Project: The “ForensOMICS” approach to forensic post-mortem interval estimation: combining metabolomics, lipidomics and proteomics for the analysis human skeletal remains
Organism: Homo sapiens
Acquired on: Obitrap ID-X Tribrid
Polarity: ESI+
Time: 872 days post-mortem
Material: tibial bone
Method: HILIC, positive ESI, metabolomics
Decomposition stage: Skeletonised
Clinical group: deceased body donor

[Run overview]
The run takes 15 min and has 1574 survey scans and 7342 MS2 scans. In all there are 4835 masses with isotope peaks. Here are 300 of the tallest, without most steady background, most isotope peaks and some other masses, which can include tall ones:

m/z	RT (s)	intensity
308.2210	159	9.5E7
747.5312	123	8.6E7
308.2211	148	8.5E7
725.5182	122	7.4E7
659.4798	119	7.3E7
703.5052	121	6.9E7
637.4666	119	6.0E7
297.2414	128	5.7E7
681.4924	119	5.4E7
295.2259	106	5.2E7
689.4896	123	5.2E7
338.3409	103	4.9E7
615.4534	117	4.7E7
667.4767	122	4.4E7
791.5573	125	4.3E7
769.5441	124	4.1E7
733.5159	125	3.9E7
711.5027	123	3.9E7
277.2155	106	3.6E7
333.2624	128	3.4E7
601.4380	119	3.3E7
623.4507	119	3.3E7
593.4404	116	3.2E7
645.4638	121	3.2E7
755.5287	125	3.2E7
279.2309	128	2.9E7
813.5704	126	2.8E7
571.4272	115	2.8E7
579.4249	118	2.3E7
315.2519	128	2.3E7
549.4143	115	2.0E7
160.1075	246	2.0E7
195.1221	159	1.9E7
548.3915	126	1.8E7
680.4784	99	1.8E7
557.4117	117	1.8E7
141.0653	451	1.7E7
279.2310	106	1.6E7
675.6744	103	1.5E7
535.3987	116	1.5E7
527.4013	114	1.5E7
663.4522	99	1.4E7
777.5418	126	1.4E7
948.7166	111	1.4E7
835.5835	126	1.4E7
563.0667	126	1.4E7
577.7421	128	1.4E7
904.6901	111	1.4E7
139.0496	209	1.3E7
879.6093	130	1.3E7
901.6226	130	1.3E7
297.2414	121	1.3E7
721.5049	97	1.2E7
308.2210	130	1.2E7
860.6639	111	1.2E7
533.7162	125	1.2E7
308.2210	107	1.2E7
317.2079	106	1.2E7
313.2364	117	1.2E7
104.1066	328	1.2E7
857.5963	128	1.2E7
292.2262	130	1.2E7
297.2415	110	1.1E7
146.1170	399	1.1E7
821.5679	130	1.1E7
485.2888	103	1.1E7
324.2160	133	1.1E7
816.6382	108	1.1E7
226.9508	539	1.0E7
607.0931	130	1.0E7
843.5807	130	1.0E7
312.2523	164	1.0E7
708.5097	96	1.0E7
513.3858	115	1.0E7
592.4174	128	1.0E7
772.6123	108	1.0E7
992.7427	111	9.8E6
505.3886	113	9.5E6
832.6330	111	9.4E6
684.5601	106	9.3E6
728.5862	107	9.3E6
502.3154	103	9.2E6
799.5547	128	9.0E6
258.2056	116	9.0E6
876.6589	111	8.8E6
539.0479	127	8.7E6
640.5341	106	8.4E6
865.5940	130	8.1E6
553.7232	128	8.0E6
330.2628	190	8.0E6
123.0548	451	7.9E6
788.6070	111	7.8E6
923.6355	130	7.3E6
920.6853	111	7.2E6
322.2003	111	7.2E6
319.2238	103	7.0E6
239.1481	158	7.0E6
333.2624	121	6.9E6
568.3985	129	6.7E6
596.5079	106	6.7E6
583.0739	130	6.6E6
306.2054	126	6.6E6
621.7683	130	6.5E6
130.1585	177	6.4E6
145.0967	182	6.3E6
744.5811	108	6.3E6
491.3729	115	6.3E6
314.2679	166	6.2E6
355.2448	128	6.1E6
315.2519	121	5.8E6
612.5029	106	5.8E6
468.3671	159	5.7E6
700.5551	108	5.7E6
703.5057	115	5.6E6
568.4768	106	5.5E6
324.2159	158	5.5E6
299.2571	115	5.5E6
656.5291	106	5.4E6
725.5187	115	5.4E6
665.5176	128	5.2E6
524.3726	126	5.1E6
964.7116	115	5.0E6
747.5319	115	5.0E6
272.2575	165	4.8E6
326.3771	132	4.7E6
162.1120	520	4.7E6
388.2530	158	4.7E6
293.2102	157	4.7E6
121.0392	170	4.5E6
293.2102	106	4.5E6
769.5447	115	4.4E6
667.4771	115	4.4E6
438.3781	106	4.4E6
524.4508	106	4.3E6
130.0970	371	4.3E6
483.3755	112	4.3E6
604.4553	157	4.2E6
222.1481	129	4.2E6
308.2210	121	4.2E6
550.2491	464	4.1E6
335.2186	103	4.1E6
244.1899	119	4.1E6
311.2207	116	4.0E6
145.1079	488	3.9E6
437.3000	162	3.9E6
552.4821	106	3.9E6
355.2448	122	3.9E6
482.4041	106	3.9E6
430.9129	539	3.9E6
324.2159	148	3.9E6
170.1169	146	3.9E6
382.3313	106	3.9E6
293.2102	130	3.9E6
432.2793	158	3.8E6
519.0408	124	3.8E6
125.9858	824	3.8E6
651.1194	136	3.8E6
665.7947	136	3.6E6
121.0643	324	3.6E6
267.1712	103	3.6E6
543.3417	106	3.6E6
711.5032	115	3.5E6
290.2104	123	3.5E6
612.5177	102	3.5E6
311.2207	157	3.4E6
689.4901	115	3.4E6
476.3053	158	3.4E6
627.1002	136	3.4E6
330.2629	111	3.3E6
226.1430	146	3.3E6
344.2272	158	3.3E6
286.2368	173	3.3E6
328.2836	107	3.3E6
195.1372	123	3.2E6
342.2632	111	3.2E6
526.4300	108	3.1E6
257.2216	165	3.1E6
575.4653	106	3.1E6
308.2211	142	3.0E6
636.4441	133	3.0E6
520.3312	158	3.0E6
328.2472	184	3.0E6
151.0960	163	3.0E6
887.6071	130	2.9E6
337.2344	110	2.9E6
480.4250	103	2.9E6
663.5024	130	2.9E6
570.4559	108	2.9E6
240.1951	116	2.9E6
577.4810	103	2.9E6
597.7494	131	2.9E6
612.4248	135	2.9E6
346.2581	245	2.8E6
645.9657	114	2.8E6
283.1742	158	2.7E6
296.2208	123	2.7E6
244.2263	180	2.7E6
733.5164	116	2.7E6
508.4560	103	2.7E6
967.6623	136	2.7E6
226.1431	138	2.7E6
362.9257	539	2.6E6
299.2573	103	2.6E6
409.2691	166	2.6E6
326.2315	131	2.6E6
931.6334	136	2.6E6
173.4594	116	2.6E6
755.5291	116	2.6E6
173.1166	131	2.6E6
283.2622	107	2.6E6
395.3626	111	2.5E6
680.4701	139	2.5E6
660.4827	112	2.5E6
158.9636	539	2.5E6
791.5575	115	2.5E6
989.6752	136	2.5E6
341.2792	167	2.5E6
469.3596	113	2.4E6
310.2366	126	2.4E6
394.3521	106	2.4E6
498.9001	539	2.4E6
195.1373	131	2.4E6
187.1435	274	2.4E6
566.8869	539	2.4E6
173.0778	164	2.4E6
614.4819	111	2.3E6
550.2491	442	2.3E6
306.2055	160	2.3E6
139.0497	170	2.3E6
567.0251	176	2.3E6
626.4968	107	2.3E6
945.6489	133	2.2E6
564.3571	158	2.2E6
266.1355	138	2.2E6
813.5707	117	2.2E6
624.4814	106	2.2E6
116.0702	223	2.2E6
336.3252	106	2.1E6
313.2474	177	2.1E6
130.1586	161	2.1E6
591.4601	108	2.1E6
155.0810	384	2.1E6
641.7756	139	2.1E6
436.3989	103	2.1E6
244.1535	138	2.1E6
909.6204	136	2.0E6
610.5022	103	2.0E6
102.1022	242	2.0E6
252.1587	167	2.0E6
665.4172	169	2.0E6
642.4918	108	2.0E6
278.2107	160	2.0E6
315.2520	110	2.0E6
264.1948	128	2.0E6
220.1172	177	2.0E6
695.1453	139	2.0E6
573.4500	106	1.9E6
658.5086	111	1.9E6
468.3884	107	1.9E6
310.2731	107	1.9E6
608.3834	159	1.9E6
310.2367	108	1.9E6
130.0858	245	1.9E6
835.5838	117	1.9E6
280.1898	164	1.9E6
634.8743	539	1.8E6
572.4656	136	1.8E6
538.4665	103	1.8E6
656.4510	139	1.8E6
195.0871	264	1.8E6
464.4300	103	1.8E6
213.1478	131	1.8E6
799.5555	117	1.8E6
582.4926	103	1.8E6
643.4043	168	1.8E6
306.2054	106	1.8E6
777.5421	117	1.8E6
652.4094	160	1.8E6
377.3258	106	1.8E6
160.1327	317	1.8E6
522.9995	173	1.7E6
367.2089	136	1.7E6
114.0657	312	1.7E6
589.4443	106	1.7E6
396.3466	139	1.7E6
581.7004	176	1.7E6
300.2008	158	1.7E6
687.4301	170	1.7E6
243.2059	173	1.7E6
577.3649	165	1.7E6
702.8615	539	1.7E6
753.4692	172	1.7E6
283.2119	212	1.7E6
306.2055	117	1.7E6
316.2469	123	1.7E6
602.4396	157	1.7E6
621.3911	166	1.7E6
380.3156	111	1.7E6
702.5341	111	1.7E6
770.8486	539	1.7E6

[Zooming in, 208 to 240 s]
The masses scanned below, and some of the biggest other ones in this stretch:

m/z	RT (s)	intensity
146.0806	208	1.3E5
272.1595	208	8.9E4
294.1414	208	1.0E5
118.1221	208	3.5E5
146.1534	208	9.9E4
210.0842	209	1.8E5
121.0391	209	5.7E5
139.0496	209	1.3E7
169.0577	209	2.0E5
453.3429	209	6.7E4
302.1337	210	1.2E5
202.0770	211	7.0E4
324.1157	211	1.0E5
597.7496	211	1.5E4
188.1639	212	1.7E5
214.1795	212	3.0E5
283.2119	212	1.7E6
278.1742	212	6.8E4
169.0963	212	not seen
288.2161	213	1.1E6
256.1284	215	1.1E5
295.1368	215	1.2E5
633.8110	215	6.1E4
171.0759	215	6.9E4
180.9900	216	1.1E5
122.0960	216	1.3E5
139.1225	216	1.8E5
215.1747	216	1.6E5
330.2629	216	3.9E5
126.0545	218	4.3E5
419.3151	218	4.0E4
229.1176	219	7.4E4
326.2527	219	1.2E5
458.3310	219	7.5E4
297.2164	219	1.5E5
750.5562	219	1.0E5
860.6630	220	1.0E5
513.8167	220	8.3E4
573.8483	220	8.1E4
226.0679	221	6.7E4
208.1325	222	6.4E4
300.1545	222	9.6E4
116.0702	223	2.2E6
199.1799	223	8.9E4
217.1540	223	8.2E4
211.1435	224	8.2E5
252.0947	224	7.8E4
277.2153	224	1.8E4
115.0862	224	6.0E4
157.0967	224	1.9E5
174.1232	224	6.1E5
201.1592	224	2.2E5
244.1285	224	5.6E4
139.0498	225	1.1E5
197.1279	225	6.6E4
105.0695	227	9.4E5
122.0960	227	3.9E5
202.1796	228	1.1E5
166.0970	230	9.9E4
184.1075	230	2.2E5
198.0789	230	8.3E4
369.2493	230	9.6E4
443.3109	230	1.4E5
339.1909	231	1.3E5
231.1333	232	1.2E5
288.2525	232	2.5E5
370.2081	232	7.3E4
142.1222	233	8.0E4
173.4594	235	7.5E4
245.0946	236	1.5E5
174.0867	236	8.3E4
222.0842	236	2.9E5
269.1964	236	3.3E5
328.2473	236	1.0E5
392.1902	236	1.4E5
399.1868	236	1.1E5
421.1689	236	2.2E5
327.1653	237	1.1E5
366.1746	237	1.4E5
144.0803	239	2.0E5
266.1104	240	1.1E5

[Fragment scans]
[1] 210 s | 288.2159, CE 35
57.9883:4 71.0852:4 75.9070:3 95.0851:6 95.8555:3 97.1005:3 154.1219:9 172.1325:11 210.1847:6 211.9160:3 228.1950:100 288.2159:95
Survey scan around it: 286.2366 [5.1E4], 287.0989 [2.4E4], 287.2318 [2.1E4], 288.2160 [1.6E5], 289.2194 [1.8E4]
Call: Composition C15H30NO4+; not identified further. Class: Fatty Acyls.
Annotated peaks: 95.0851 = C7H11+ | 154.1219 = C9H16NO+ | 172.1325 = C9H18NO2+ | 210.1847 = C13H24NO+ loss of C2H6O3 | 228.1950 = C13H26NO2+ loss of C2H4O2 | 288.2159 = C15H30NO4+ (precursor)

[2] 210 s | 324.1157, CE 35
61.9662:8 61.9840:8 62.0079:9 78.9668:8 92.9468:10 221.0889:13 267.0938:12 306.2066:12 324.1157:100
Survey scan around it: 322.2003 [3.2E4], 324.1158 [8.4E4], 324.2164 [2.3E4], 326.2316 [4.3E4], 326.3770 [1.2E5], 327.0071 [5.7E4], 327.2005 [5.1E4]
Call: Tentatively Glypromate, NCC(=O)N1CCCC1C(=O)NC(CCC(=O)O)C(=O)O or a related isomer (C12H19N3O6, [M+Na]+).

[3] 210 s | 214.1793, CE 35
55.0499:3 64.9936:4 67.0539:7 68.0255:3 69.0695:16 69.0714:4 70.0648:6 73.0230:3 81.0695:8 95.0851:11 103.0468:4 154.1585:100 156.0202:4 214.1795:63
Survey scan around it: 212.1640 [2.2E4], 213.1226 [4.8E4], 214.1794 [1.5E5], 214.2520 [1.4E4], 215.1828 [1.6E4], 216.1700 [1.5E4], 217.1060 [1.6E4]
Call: C12H24NO2+; most likely C12H23NO2 as [M+H]+. No structure assigned.
Structure candidates for C12H23NO2 [M+H]+, most likely first: 3-aminododec-6-enoic acid, CCCCCC=CCCC(N)CC(=O)O, p=32% | none of these, p=68%
Annotated peaks: 67.0539 = C5H7+ | 69.0695 = C5H9+ | 70.0648 = C4H8N+ | 81.0695 = C6H9+ | 95.0851 = C7H11+ | 154.1585 = C10H20N+ loss of C2H4O2 | 214.1795 = C12H24NO2+ (precursor)

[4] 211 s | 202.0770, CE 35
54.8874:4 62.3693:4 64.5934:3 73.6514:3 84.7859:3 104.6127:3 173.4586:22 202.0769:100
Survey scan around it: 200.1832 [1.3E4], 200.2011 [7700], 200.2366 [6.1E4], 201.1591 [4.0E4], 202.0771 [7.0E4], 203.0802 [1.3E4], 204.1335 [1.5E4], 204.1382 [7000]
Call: Reads as inorganic or metal-containing ion. A better scan would help confirm this.

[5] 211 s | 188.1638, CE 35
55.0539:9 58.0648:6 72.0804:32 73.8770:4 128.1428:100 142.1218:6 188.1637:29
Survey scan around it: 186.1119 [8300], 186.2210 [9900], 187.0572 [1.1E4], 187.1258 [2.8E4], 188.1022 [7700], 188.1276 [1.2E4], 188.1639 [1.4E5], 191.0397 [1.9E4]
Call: C10H22NO2+; most likely C10H21NO2 as [M+H]+. No structure assigned.
Annotated peaks: 55.0539 = C4H7+ | 58.0648 = C3H8N+ | 72.0804 = C4H10N+ | 128.1428 = C8H18N+ loss of C2H4O2 | 142.1218 = C8H16NO+ loss of C2H6O | 188.1637 = C10H22NO2+ (precursor)

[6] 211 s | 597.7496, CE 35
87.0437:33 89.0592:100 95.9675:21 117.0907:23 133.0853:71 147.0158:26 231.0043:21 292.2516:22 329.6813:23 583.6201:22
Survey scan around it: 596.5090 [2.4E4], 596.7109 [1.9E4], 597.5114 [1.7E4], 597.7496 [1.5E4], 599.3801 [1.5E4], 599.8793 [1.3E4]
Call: No formula scored well. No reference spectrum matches. The spectrum may be mixed.

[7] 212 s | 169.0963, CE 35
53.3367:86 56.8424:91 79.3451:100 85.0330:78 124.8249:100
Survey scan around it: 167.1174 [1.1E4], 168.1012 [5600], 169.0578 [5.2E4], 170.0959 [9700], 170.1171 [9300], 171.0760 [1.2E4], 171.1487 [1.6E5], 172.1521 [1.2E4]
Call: Best ion formula, uncertain: C8H13N2O2+. A better scan would help confirm this. Some main peaks are unassigned, so the spectrum may be mixed.

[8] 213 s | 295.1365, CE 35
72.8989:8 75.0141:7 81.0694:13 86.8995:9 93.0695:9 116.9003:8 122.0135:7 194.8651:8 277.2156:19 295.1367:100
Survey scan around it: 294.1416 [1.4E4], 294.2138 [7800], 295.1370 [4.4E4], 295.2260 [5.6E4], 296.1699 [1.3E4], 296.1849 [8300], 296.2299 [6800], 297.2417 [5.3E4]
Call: Composition C11H20N4NaO4+; not identified further. Another ion of the same compound would help confirm this. The spectrum may be mixed.

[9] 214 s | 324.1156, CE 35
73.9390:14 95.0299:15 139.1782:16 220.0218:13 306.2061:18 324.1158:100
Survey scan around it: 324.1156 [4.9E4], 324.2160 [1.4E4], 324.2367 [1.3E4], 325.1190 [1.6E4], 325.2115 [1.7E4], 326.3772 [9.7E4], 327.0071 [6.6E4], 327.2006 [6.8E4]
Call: Composition C12H19N3NaO6+; not identified further. A better scan would help confirm this.

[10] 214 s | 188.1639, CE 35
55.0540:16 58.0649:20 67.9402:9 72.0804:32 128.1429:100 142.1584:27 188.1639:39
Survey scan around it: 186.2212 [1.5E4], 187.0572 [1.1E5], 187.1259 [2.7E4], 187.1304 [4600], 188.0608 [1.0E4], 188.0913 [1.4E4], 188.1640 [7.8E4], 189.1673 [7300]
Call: C10H22NO2+; most likely C10H21NO2 as [M+H]+. No structure assigned.
Annotated peaks: 55.0540 = C4H7+ | 58.0649 = C3H8N+ | 72.0804 = C4H10N+ | 128.1429 = C8H18N+ loss of C2H4O2 | 142.1584 = C9H20N+ loss of CH2O2 | 188.1639 = C10H22NO2+ (precursor)

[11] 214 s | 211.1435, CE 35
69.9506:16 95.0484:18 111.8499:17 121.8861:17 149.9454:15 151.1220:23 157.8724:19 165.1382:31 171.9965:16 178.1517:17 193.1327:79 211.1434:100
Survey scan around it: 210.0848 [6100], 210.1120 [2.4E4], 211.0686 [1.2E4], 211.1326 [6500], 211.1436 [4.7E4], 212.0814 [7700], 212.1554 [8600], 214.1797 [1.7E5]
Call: Composition C11H19N2O2+; not identified further.
Annotated peaks: 95.0484 = C6H7O+ | 151.1220 = C9H15N2+ loss of C2H4O2 | 165.1382 = C10H17N2+ loss of CH2O2 | 193.1327 = C11H17N2O+ loss of H2O | 211.1434 = C11H19N2O2+ (precursor)

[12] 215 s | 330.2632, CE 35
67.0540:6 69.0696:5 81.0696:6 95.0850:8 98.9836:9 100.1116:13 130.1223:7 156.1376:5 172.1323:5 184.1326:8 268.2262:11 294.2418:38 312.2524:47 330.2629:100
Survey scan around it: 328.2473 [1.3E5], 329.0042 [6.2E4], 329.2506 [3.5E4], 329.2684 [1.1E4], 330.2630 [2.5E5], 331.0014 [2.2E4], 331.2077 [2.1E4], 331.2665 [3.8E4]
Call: C18H36NO4+; most likely C18H35NO4 as [M+H]+. No structure assigned.
Annotated peaks: 67.0540 = C5H7+ | 69.0696 = C5H9+ | 81.0696 = C6H9+ | 95.0850 = C7H11+ | 100.1116 = C6H14N+ | 130.1223 = C7H16NO+ | 156.1376 = C9H18NO+ | 172.1323 = C9H18NO2+ | 184.1326 = C10H18NO2+ | 268.2262 = C16H30NO2+ loss of C2H6O2 | 294.2418 = C18H32NO2+ loss of 2 H2O | 312.2524 = C18H34NO3+ loss of H2O | 330.2629 = C18H36NO4+ (precursor)

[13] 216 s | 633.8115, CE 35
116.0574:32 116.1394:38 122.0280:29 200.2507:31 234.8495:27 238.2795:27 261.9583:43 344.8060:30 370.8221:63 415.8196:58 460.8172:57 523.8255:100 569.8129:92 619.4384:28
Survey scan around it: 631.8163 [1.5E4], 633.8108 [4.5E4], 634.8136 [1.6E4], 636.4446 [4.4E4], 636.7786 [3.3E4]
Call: Reads as inorganic or metal-containing ion.

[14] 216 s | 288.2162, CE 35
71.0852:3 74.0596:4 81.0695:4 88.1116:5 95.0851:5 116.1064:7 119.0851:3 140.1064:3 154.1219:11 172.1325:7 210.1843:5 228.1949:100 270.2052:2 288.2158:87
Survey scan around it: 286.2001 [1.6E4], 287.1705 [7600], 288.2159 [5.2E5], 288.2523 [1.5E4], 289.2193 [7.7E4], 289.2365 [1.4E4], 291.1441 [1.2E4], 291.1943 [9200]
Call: Composition C15H30NO4+; not identified further. Class: Fatty Acyls.
Annotated peaks: 74.0596 = C3H8NO+ | 88.1116 = C5H14N+ | 95.0851 = C7H11+ | 116.1064 = C6H14NO+ | 154.1219 = C9H16NO+ | 172.1325 = C9H18NO2+ | 210.1843 = C13H24NO+ loss of C2H6O3 | 228.1949 = C13H26NO2+ loss of C2H4O2 | 288.2158 = C15H30NO4+ (precursor)

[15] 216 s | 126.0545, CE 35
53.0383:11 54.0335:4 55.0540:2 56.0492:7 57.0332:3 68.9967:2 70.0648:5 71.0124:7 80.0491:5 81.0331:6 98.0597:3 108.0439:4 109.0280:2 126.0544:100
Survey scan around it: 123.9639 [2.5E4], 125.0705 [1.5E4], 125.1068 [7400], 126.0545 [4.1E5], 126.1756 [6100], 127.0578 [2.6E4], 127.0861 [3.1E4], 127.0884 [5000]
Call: C6H8NO2+; most likely C6H7NO2 as [M+H]+. No structure assigned.
Structure candidates for C6H7NO2 [M+H]+, most likely first: 2-methyl-4H-1,4-oxazepin-5-one, CC1=CNC(=O)C=CO1, p=6% | Cc1occc(=O)c1N (in silico), p=4% | Cc1c(N)occc1=O (in silico), p=3% | none of these, p=87%
Annotated peaks: 53.0383 = C4H5+ loss of C2H3NO2 | 54.0335 = C3H4N+ loss of C3H4O2 | 55.0540 = C4H7+ loss of C2HNO2 | 56.0492 = C3H6N+ loss of C3H2O2 | 57.0332 = C3H5O+ loss of C3H3NO | 68.9967 = C3HO2+ loss of C3H7N | 70.0648 = C4H8N+ loss of C2O2 | 71.0124 = C3H3O2+ loss of C3H5N | 80.0491 = C5H6N+ loss of CH2O2 | 81.0331 = C5H5O+ loss of CH3NO | 98.0597 = C5H8NO+ loss of CO | 108.0439 = C6H6NO+ loss of H2O | 109.0280 = C6H5O2+ loss of NH3 | 126.0544 = C6H8NO2+ (precursor)

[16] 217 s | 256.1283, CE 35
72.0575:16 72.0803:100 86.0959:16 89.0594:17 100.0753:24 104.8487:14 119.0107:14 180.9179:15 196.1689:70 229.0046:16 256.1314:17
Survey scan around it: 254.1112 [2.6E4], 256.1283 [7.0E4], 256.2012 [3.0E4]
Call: Composition C11H18N3O4+; not identified further. A better scan would help confirm this.
Annotated peaks: 72.0803 = C4H10N+ | 86.0959 = C5H12N+ | 89.0594 = C4H9O2+ | 100.0753 = C5H10NO+

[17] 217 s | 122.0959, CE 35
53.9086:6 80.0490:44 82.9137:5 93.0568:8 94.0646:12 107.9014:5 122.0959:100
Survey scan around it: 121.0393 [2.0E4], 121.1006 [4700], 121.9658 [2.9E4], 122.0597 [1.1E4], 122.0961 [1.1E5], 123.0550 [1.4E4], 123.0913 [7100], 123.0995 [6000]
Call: Tentatively Propylpyridine, CCCc1ccccn1 (C8H11N, [M+H]+).
Structure candidates for C8H11N [M+H]+, most likely first: Propylpyridine, CCCc1ccccn1, p=53% | 4-Propylpyridine, CCCc1ccncc1, p=18% | 3-Propylpyridine, CCCc1cccnc1, p=3% | none of these, p=26%
Annotated peaks: 80.0490 = C5H6N+ loss of C3H6 | 93.0568 = C6H7N+• | 94.0646 = C6H8N+ loss of C2H4 | 122.0959 = C8H12N+ (precursor)

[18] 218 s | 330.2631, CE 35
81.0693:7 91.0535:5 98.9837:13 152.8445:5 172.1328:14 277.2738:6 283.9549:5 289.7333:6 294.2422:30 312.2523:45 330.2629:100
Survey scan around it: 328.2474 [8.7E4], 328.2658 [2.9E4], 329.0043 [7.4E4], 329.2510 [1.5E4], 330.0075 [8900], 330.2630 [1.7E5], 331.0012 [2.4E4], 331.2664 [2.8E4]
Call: Composition C18H36NO4+; not identified further.
Annotated peaks: 81.0693 = C6H9+ | 91.0535 = C7H7+ | 172.1328 = C9H18NO2+ | 294.2422 = C18H32NO2+ loss of 2 H2O | 312.2523 = C18H34NO3+ loss of H2O | 330.2629 = C18H36NO4+ (precursor)

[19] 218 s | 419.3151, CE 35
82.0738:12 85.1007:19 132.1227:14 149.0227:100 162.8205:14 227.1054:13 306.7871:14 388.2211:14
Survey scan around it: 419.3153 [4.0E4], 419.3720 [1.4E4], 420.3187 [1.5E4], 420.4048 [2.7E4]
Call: Composition C26H43O4+; not identified further. Class: Benzene and substituted derivatives. A better scan would help confirm this.
Structure candidates for C26H42O4 [M+H]+, most likely first: Diisononyl phthalate, CC(C)CCCCCCOC(=O)c1ccccc1C(=O)OCCCCCCC(C)C, p=27% | Maxacalcitol, C=C1C(=CC=C2CCCC3(C)C2CCC3C(C)OCCC(C)(C)O)CC(O)CC1O, p=4% | Octyl decyl phthalate, CCCCCCCCCCOC(=O)c1ccccc1C(=O)OCCCCCCCC, p=4% | CC(C)CCCCCCCCCCCOC(=O)c1ccccc1C(=O)OCC(C)C, p=3% | none of these, p=62%
Annotated peaks: 85.1007 = C6H13+ | 149.0227 = C8H5O3+ | 227.1054 = C15H15O2+

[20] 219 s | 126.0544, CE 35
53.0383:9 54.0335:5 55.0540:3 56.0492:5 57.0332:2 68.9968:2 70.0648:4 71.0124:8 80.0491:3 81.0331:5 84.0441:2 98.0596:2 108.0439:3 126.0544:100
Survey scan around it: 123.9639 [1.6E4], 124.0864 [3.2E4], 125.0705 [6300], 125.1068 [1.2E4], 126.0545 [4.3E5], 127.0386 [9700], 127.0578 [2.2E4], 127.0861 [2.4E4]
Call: Composition C6H8NO2+; not identified further.
Annotated peaks: 53.0383 = C4H5+ loss of C2H3NO2 | 54.0335 = C3H4N+ loss of C3H4O2 | 55.0540 = C4H7+ loss of C2HNO2 | 56.0492 = C3H6N+ loss of C3H2O2 | 57.0332 = C3H5O+ loss of C3H3NO | 68.9968 = C3HO2+ loss of C3H7N | 70.0648 = C4H8N+ loss of C2O2 | 71.0124 = C3H3O2+ loss of C3H5N | 80.0491 = C5H6N+ loss of CH2O2 | 81.0331 = C5H5O+ loss of CH3NO | 84.0441 = C4H6NO+ loss of C2H2O | 98.0596 = C5H8NO+ loss of CO | 108.0439 = C6H6NO+ loss of H2O | 126.0544 = C6H8NO2+ (precursor)

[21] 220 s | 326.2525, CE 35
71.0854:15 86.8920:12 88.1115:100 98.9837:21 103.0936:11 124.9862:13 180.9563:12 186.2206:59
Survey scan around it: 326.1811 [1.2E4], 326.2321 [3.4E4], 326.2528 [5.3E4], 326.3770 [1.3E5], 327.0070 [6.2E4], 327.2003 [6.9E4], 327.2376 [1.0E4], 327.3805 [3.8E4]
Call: Best ion formula, uncertain: C15H36NO6+. Another ion of the same compound would help confirm this. The spectrum may be mixed.
Annotated peaks: 71.0854 = C5H11+ | 186.2206 = C12H28N+

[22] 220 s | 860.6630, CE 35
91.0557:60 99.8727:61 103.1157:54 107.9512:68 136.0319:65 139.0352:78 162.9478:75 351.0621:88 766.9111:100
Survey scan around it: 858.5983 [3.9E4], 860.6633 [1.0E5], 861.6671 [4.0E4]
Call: Best ion formula, uncertain: C44H94NO14+. A better scan would help confirm this. Some main peaks are unassigned, so the spectrum may be mixed.

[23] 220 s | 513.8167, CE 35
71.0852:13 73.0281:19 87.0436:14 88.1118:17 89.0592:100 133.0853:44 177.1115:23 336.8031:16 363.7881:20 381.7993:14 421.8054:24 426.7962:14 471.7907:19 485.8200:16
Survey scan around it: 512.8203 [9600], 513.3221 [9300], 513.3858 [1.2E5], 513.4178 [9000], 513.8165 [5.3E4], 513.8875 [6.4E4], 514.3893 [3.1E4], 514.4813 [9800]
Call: Reads as inorganic or metal-containing ion. A better scan would help confirm this. The spectrum may be mixed.

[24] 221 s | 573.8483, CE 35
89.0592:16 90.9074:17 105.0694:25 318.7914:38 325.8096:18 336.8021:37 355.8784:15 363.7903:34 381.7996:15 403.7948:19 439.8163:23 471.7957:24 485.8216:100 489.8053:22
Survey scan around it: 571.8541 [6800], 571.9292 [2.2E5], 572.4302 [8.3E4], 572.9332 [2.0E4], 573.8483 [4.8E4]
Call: Reads as inorganic or metal-containing ion.

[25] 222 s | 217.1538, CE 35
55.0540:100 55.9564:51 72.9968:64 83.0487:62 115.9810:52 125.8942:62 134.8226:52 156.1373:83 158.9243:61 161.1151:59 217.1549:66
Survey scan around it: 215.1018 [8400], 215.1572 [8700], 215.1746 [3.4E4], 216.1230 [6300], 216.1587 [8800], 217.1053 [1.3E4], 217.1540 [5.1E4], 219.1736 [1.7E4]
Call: Composition C10H21N2O3+; not identified further. A better scan would help confirm this.

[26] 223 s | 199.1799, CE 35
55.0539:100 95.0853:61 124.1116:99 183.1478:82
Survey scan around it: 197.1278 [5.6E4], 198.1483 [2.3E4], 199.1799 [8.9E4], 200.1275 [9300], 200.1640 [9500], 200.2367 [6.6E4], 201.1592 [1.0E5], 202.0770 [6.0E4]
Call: Composition C11H23N2O+; not identified further.
Structure candidates for C11H22N2O [M+H]+, most likely first: (3-methyl-3,9-diazaspiro[5.5]undecan-11-yl)methanol, CN1CCC2(CCNCC2CO)CC1, p=8% | CC(C)CC1CCC(=NCCO)N1C, p=4% | none of these, p=88%
Annotated peaks: 55.0539 = C4H7+ | 95.0853 = C7H11+ | 124.1116 = C8H14N+ loss of C3H9NO | 183.1478 = C10H19N2O+ loss of CH4

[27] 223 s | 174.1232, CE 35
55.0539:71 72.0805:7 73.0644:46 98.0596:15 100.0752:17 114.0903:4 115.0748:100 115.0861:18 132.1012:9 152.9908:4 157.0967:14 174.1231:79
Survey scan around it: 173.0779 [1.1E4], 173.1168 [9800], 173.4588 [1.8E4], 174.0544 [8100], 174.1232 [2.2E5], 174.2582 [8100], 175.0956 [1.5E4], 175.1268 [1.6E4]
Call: C7H16N3O2+; most likely C7H15N3O2 as [M+H]+. No structure assigned.
Annotated peaks: 55.0539 = C4H7+ | 72.0805 = C4H10N+ | 73.0644 = C4H9O+ | 98.0596 = C5H8NO+ loss of C2H8N2O | 100.0752 = C5H10NO+ loss of C2H6N2O | 115.0748 = C6H11O2+ loss of CH5N3 | 115.0861 = C5H11N2O+ loss of C2H5NO | 132.1012 = C6H14NO2+ loss of CH2N2 | 157.0967 = C7H13N2O2+ loss of NH3 | 174.1231 = C7H16N3O2+ (precursor)

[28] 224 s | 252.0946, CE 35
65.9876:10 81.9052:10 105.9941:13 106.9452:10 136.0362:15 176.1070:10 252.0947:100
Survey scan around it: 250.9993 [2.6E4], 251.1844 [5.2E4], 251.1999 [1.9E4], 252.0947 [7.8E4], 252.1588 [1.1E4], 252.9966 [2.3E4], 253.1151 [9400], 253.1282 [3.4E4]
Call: Composition C9H15N3NaO4+; not identified further. Another ion of the same compound would help confirm this.

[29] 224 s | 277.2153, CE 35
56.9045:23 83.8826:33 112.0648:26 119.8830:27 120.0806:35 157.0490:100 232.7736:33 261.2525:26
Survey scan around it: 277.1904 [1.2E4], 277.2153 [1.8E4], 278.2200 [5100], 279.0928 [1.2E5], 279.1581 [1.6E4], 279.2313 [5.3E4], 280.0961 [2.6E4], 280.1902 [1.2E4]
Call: No formula scored well. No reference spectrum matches.

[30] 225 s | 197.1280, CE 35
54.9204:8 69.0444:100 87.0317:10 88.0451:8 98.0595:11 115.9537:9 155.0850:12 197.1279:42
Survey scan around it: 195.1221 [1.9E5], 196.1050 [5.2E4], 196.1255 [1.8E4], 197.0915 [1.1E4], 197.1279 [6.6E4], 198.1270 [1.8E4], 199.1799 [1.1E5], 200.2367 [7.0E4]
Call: Best ion formula, uncertain: C10H17N2O2+.
Annotated peaks: 69.0444 = C3H5N2+ | 98.0595 = C5H8NO+ loss of C5H9NO | 197.1279 = C10H17N2O2+ (precursor)

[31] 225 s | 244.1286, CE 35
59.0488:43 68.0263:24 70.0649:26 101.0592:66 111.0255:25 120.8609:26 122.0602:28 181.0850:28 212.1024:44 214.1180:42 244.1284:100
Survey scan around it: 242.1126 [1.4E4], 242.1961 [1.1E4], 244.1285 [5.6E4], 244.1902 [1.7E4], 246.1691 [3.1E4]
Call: Best ion formula, uncertain: C10H18N3O4+. A better scan would help confirm this.
Annotated peaks: 59.0488 = C3H7O+ | 70.0649 = C4H8N+ | 101.0592 = C5H9O2+ | 122.0602 = C7H8NO+ | 212.1024 = C9H14N3O3+ loss of CH4O | 214.1180 = C9H16N3O3+ loss of CH2O | 244.1284 = C10H18N3O4+ (precursor)

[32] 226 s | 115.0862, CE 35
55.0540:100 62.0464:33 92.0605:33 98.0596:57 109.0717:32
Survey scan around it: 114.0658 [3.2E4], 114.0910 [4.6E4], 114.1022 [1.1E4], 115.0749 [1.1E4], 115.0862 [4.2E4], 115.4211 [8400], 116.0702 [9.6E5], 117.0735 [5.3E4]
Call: Comes out with scan 27, which has this ion among its fragments, so it may be a piece formed before the scan. Without that clue: C5H11N2O+; most likely C5H10N2O as [M+H]+. No structure assigned.
Structure candidates for C5H10N2O [M+H]+, most likely first: 1,3-diazepan-2-one, O=C1NCCCCN1, p=21% | pyrrolidine-1-carboxamide, NC(=O)N1CCCC1, p=21% | none of these, p=58%
Annotated peaks: 55.0540 = C4H7+ loss of CH4N2O | 98.0596 = C5H8NO+ loss of NH3

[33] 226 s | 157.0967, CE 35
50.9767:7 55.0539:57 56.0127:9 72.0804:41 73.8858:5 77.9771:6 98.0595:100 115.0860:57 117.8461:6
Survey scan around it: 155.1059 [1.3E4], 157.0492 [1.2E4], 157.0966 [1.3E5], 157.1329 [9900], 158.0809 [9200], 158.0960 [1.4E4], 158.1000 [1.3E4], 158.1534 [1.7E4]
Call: Comes out with scan 27, and together they fit one molecule, C7H15N3O2, as [M+H]+ there and [M+H-NH3]+ here. So this ion is probably C7H13N2O2+.
Annotated peaks: 55.0539 = C4H7+ | 56.0127 = C2H2NO+ | 72.0804 = C4H10N+ loss of C3H3NO2 | 98.0595 = C5H8NO+ loss of C2H5NO | 115.0860 = C5H11N2O+ loss of C2H2O

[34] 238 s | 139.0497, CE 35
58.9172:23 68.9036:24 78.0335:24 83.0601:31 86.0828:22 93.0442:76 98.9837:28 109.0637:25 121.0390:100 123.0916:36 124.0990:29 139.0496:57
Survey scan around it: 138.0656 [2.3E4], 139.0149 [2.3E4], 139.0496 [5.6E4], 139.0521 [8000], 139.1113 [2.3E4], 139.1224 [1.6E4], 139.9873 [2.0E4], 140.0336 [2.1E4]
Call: Tentatively Urocanic acid, O=C(O)C=Cc1cnc[nH]1 (C6H6N2O2, [M+H]+). The spectrum may be mixed.
Structure candidates for C6H6N2O2 [M+H]+, most likely first: Urocanic acid, O=C(O)C=Cc1cnc[nH]1, p=52% | Nicoxamat, O=C(NO)c1cccnc1, p=4% | 4-aminonicotinic acid, Nc1ccncc1C(=O)O, p=4% | 2-aminonicotinic acid, Nc1ncccc1C(=O)O, p=3% | none of these, p=37%
Annotated peaks: 78.0335 = C5H4N+ loss of CH3NO2 | 83.0601 = C4H7N2+ loss of C2O2 | 93.0442 = C5H5N2+ loss of CH2O2 | 121.0390 = C6H5N2O+ loss of H2O | 139.0496 = C6H7N2O2+ (precursor)

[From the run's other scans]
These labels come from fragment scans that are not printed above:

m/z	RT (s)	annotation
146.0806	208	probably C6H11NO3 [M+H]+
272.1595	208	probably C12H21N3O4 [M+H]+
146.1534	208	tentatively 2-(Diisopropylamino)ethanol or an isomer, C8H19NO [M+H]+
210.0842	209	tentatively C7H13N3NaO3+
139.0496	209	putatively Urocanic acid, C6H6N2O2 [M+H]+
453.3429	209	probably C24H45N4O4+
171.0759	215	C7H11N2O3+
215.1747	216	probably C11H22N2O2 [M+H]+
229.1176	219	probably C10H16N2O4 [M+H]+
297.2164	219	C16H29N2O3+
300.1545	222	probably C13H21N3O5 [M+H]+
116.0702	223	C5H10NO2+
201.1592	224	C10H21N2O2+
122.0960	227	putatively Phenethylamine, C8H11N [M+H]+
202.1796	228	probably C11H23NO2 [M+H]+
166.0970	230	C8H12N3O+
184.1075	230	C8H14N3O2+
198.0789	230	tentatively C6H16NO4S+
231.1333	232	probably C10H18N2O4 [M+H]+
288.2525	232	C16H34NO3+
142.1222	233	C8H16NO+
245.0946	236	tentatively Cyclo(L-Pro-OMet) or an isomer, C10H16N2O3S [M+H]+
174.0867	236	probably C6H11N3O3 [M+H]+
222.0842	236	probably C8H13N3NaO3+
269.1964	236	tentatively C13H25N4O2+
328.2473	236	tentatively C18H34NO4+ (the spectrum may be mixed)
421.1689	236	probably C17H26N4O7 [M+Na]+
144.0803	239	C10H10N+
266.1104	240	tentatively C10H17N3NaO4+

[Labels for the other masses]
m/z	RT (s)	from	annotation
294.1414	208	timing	probably [M+Na]+ of the molecule that gives 272.1595 (C12H21N3O4)
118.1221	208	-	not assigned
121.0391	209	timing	probably [M+H-H2O]+ of the molecule that gives 139.0496 (putatively Urocanic acid)
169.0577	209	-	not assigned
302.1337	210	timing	probably [M+H]+ of the molecule that gives 324.1157 (tentatively Glypromate or an isomer)
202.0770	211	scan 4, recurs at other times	probably an inorganic or metal-containing ion (perhaps background, or a peak's tail)
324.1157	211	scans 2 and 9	tentatively Glypromate or an isomer, C12H19N3O6 [M+Na]+
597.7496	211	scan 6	not assigned
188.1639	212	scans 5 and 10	probably C10H21NO2 [M+H]+
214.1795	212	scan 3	probably C12H23NO2 [M+H]+
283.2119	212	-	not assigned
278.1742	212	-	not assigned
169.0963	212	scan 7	tentatively C8H13N2O2+ (the spectrum may be mixed) (not in the survey scan, so doubtful)
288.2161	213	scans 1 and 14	C15H30NO4+
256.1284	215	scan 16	probably C11H18N3O4+
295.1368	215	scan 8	probably C11H20N4NaO4+ (the spectrum may be mixed)
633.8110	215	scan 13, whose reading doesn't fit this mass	not assigned
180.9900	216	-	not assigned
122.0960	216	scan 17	tentatively Propylpyridine, C8H11N [M+H]+
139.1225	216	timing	probably [M+NH4]+ of the molecule that gives 122.0960 (tentatively Propylpyridine)
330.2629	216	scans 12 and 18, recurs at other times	probably C18H35NO4 [M+H]+ (perhaps background, or a peak's tail)
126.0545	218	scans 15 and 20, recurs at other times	probably C6H7NO2 [M+H]+ (perhaps background, or a peak's tail)
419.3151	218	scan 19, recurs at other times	probably C26H43O4+ (perhaps background, or a peak's tail)
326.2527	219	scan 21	tentatively C15H36NO6+ (the spectrum may be mixed)
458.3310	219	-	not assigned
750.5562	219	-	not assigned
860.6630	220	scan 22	tentatively C44H94NO14+ (the spectrum may be mixed)
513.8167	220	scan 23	probably an inorganic or metal-containing ion
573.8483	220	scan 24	probably an inorganic or metal-containing ion
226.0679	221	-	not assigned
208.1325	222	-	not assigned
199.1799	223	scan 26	C11H23N2O+
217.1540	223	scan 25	probably C10H21N2O3+
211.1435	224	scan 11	C11H19N2O2+
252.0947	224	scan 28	probably C9H15N3NaO4+
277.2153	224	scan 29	not assigned
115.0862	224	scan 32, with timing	C5H11N2O+, probably an in-source fragment of the molecule that gives 174.1232 (C7H15N3O2)
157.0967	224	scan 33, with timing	probably [M+H-NH3]+ of the molecule that gives 174.1232 (C7H15N3O2)
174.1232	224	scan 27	probably C7H15N3O2 [M+H]+
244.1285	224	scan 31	tentatively C10H18N3O4+
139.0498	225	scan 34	tentatively Urocanic acid, C6H6N2O2 [M+H]+ (the spectrum may be mixed)
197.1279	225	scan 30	tentatively C10H17N2O2+
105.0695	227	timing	probably [M+H-NH3]+ of the molecule that gives 122.0960 (putatively Phenethylamine)
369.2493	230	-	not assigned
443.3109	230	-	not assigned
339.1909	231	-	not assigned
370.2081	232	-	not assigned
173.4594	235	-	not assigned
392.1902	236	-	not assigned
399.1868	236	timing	probably [M+H]+ of the molecule that gives 421.1689 (C17H26N4O7)
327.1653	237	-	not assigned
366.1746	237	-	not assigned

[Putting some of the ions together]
- At 208 s, 2 masses probably come from one molecule, C12H21N3O4: 272.1595 [M+H]+ and 294.1414 [M+Na]+.
- At 209 s, 2 masses probably come from one molecule, putatively Urocanic acid (C6H6N2O2): 139.0496 [M+H]+ and 121.0391 [M+H-H2O]+.
- At 211 s, 2 masses probably come from one molecule, tentatively Glypromate or an isomer (C12H19N3O6): 324.1157 [M+Na]+ and 302.1337 [M+H]+.
- At 216 s, 2 masses probably come from one molecule, tentatively Propylpyridine (C8H11N): 122.0960 [M+H]+ and 139.1225 [M+NH4]+.
- At 224 s, 3 masses probably come from one molecule, C7H15N3O2: 174.1232 [M+H]+, 157.0967 [M+H-NH3]+ and 115.0862 fragment.
- At 227 s, 2 masses probably come from one molecule, putatively Phenethylamine (C8H11N): 122.0960 [M+H]+ and 105.0695 [M+H-NH3]+.
- At 236 s, 2 masses probably come from one molecule, C17H26N4O7: 421.1689 [M+Na]+ and 399.1868 [M+H]+.